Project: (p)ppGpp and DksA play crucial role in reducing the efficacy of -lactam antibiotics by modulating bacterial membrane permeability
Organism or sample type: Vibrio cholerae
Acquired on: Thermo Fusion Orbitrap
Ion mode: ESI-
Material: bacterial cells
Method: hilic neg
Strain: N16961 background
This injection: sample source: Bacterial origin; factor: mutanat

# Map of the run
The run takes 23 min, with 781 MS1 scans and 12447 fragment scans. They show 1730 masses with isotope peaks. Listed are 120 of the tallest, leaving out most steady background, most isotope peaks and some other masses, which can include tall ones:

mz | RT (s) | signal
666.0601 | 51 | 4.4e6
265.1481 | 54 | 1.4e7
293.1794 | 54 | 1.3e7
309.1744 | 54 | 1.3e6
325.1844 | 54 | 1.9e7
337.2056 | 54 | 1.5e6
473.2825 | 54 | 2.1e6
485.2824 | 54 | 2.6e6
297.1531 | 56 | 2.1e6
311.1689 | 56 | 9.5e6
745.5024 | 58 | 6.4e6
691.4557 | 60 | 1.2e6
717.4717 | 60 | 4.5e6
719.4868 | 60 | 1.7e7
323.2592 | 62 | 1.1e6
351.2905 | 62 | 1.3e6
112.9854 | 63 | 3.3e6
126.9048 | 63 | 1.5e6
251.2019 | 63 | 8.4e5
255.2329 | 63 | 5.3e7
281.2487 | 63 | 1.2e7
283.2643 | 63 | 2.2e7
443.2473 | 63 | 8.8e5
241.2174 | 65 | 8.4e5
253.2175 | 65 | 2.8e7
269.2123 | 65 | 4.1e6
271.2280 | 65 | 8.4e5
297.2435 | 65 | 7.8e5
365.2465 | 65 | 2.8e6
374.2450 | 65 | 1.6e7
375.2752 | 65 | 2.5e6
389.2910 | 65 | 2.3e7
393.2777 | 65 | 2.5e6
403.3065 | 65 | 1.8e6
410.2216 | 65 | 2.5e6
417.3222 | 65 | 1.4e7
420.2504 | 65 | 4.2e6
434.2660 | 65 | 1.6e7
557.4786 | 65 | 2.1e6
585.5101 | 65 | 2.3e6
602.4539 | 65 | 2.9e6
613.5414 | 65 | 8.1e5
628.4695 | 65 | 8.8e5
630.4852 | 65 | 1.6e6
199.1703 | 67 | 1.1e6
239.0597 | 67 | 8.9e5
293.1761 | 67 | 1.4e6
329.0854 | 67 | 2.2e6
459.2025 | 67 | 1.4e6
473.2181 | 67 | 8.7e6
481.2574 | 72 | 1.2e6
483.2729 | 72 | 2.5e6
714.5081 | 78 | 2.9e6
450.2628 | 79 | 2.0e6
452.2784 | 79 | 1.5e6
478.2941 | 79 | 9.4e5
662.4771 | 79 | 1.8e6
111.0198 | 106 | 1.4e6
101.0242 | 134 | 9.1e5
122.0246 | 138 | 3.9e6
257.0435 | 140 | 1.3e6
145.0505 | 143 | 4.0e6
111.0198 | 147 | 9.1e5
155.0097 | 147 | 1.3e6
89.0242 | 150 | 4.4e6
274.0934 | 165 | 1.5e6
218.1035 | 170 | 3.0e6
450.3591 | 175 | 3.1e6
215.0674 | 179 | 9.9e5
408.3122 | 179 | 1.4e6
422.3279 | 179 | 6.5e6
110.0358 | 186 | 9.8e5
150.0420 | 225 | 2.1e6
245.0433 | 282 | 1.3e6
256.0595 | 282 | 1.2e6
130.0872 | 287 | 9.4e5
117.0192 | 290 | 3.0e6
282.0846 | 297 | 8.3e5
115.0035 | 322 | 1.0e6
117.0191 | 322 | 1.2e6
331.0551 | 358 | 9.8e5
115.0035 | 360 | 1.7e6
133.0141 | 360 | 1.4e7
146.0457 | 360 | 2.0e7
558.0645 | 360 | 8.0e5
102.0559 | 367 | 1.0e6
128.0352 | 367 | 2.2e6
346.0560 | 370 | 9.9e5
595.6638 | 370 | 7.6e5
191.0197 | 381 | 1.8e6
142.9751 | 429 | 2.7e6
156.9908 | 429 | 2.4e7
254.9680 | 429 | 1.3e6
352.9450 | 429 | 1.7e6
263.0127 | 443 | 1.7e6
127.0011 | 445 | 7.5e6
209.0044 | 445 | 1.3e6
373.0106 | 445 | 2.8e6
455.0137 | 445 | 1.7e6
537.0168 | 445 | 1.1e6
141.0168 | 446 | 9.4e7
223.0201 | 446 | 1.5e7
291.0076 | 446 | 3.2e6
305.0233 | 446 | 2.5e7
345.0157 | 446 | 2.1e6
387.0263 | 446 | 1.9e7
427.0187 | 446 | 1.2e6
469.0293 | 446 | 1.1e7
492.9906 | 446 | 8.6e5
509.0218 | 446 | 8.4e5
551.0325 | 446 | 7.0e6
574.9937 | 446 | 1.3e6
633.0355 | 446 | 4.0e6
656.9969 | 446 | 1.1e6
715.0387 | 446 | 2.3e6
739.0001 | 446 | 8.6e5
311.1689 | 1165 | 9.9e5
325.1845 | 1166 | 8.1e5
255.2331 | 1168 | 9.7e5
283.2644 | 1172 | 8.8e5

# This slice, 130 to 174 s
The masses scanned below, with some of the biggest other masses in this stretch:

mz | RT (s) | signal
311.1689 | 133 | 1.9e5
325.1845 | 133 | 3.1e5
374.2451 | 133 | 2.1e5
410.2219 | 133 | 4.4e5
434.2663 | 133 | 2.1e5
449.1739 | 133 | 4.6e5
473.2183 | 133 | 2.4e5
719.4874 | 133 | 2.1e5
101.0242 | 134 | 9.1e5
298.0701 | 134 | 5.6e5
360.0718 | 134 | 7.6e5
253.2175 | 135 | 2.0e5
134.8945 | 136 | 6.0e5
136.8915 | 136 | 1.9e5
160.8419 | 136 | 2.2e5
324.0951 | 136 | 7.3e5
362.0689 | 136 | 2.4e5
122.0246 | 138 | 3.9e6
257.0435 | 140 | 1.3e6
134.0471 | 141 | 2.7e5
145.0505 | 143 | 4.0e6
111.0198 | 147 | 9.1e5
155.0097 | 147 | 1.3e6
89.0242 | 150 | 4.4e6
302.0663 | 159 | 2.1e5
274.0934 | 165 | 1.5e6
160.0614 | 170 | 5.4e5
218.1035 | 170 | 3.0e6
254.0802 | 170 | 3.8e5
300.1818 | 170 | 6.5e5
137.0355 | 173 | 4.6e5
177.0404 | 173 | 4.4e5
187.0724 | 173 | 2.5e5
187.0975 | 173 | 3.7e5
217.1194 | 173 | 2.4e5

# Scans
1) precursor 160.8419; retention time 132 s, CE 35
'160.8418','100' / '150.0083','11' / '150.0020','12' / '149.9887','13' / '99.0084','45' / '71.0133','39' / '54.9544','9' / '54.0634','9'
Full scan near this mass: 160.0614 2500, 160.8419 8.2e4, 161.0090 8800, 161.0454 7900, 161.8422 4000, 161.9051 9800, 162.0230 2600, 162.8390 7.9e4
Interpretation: No annotation.

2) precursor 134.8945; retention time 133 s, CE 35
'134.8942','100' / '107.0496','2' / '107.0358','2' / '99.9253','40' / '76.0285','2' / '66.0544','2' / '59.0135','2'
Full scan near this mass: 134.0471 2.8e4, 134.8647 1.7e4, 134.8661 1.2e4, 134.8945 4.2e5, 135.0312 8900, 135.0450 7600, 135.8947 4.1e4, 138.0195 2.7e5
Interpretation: Unassigned.

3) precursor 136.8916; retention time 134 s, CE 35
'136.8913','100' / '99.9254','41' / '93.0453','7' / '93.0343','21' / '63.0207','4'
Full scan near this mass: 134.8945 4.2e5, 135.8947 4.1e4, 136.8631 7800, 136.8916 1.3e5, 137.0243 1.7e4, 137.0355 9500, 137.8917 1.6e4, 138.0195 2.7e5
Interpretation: Reads as inorganic or metal-containing ion. This scan alone may not settle the call.

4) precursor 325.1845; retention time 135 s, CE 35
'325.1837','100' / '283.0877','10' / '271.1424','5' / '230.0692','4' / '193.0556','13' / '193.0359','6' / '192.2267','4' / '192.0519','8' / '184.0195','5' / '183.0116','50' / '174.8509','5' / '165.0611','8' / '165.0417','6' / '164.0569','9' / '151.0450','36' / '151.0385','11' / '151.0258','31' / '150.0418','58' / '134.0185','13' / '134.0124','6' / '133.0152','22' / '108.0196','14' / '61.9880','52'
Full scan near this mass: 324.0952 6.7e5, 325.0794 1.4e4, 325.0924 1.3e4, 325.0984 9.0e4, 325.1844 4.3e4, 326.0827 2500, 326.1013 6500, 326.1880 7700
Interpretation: Tentative composition C18H29O3S-. This scan alone may not settle the call. Much of the strong signal is not assigned to this ion. The spectrum may be mixed.

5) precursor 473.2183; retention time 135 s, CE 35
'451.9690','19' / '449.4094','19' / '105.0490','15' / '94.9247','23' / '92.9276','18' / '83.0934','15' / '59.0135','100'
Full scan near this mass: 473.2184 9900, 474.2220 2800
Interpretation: Tentative composition C26H33O8-. This scan alone may not settle the call. Much of the strong signal is not assigned to this ion.

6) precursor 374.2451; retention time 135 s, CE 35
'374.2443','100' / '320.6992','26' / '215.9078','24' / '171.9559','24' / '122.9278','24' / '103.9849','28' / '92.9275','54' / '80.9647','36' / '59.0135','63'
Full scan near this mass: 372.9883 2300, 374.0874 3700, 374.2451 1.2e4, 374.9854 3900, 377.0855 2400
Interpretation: Tentative composition C21H32N3O3-. Another ion of the same compound would help confirm this. Much of the strong signal is not assigned to this ion.

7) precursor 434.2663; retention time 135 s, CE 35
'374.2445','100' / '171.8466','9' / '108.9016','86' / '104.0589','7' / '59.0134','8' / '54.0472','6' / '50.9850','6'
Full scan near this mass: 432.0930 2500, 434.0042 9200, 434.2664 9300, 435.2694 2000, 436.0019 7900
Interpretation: Precursor loses C2H4O2 to 374.2445.

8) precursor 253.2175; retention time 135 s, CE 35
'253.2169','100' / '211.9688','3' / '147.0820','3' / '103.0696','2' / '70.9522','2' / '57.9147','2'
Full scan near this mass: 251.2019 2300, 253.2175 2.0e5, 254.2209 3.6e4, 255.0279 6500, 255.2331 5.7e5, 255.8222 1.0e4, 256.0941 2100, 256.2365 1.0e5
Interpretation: Tentative composition C16H29O2-. This scan alone may not settle the call.

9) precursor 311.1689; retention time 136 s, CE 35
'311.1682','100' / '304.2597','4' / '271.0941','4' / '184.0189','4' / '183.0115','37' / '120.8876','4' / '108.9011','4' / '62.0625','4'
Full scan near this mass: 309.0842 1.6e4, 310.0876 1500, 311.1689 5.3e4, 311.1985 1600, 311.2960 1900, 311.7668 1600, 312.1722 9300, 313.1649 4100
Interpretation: Likely formula C17H28O3S ([M-H]-, ion C17H27O3S-). This scan alone may not settle the call.
Peaks:
m/z 183.0115 C8H7O3S-
m/z 184.0189 C8H8O3S-•
m/z 311.1682 C17H27O3S- precursor

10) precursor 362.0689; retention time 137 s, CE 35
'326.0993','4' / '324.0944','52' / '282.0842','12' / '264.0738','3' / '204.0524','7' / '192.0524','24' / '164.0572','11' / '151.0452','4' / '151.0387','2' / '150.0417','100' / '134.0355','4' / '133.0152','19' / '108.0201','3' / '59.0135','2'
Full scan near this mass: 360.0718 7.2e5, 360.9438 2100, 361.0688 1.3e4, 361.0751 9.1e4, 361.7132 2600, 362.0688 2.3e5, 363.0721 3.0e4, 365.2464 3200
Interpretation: Likely formula C12H15N5O6 ([M+Cl]-, ion C12H15ClN5O6-). Class: Purine nucleosides. What was isolated is the M+2 isotope of that ion.

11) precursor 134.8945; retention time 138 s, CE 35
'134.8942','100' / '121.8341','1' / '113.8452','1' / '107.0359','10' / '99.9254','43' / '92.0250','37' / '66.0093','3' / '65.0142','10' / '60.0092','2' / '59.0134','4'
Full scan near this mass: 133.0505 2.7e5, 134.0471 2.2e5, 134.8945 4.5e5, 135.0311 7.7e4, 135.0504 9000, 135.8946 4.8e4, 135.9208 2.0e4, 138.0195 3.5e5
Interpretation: Unassigned.

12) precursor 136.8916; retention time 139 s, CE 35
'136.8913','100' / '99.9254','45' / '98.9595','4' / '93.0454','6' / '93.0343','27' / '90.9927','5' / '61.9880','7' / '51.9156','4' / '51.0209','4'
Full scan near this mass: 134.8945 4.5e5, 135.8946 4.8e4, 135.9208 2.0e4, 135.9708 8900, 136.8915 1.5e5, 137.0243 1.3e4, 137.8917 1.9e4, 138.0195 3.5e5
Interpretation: Reads as inorganic or metal-containing ion. This scan alone may not settle the call.

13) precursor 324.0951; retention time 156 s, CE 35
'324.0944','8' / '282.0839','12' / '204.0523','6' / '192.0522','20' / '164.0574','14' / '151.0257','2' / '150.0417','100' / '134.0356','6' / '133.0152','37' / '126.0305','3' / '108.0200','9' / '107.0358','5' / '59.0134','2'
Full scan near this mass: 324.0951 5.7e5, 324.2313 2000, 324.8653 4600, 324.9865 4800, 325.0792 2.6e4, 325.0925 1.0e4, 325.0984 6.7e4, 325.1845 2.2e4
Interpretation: The ion is C12H14N5O6-.
Peaks:
m/z 107.0358 C4H3N4-
m/z 108.0200 C4H2N3O-
m/z 134.0356 C6H4N3O-
m/z 150.0417 C5H4N5O-
m/z 164.0574 C6H6N5O-
m/z 192.0522 C7H6N5O2-
m/z 204.0523 C8H6N5O2-
m/z 282.0839 C10H12N5O5-
m/z 324.0944 C12H14N5O6- precursor

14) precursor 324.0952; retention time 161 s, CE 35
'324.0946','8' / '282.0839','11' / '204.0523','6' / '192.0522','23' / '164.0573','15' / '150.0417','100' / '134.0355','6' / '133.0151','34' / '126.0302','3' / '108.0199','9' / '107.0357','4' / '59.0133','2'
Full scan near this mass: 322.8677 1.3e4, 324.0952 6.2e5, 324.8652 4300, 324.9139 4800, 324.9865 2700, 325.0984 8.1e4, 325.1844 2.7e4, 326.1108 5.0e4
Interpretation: The ion is C12H14N5O6-.
Peaks:
m/z 108.0199 C4H2N3O-
m/z 134.0355 C6H4N3O-
m/z 150.0417 C5H4N5O-
m/z 164.0573 C6H6N5O-
m/z 192.0522 C7H6N5O2-
m/z 204.0523 C8H6N5O2-
m/z 282.0839 C10H12N5O5-
m/z 324.0946 C12H14N5O6- precursor

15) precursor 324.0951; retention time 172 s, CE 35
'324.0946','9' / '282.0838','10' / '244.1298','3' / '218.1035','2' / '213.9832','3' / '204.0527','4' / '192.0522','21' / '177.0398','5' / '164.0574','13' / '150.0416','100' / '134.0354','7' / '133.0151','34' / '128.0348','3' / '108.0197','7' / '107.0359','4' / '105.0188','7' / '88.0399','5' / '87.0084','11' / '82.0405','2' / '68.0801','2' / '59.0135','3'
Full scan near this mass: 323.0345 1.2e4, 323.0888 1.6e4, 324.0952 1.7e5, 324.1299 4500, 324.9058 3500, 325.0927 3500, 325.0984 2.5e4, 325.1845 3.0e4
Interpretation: The ion is C12H14N5O6-.
Peaks:
m/z 87.0084 C3H3O3-
m/z 88.0399 C3H6NO2-
m/z 105.0188 C3H5O4-
m/z 107.0359 C4H3N4-
m/z 108.0197 C4H2N3O-
m/z 134.0354 C6H4N3O-
m/z 150.0416 C5H4N5O-
m/z 164.0574 C6H6N5O-
m/z 177.0398 C6H9O6-
m/z 192.0522 C7H6N5O2-
m/z 204.0527 C8H6N5O2-
m/z 282.0838 C10H12N5O5-
m/z 324.0946 C12H14N5O6- precursor

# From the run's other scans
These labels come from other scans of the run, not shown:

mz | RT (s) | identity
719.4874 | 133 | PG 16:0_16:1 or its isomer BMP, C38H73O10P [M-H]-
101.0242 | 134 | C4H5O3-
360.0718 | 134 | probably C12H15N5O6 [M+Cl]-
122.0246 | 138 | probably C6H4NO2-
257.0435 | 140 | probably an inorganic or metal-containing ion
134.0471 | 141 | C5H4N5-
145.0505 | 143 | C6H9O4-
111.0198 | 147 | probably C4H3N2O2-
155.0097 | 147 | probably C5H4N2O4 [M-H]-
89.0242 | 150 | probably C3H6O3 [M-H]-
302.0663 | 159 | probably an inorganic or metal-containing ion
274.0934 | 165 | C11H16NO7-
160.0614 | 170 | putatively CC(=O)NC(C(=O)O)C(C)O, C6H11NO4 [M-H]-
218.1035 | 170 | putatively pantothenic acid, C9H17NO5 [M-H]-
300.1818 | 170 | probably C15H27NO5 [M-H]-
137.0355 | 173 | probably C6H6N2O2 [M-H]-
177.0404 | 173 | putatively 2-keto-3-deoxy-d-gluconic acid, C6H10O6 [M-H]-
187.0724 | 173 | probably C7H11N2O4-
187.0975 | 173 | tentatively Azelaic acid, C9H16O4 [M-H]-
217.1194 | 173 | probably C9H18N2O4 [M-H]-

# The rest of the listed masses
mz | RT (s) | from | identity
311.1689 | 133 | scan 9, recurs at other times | probably C17H28O3S [M-H]- (perhaps background, or a peak's tail)
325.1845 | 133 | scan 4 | tentatively C18H29O3S- (the spectrum may be mixed)
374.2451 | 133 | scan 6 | tentatively C21H32N3O3- (the spectrum may be mixed)
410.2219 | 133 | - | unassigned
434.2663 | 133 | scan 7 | unassigned
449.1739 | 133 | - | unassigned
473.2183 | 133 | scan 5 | tentatively C26H33O8- (the spectrum may be mixed)
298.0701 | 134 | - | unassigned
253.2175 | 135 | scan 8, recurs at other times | tentatively C16H29O2- (perhaps background, or a peak's tail)
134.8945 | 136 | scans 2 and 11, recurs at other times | unassigned (perhaps background, or a peak's tail)
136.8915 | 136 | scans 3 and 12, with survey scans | probably an isotope peak of 134.8945
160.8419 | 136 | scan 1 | unassigned
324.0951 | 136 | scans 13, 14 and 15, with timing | probably [M-H]- of the molecule that gives 360.0718 (C12H15N5O6)
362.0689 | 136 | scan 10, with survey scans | probably an isotope peak of 360.0718
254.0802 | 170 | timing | probably [M+Cl]- of the molecule that gives 218.1035 (putatively pantothenic acid)

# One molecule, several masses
- At 134 s, 2 masses probably come from one molecule, C12H15N5O6: 360.0718 [M+Cl]- and 324.0951 [M-H]-.
- At 170 s, 2 masses probably come from one molecule, putatively pantothenic acid (C9H17NO5): 218.1035 [M-H]- and 254.0802 [M+Cl]-.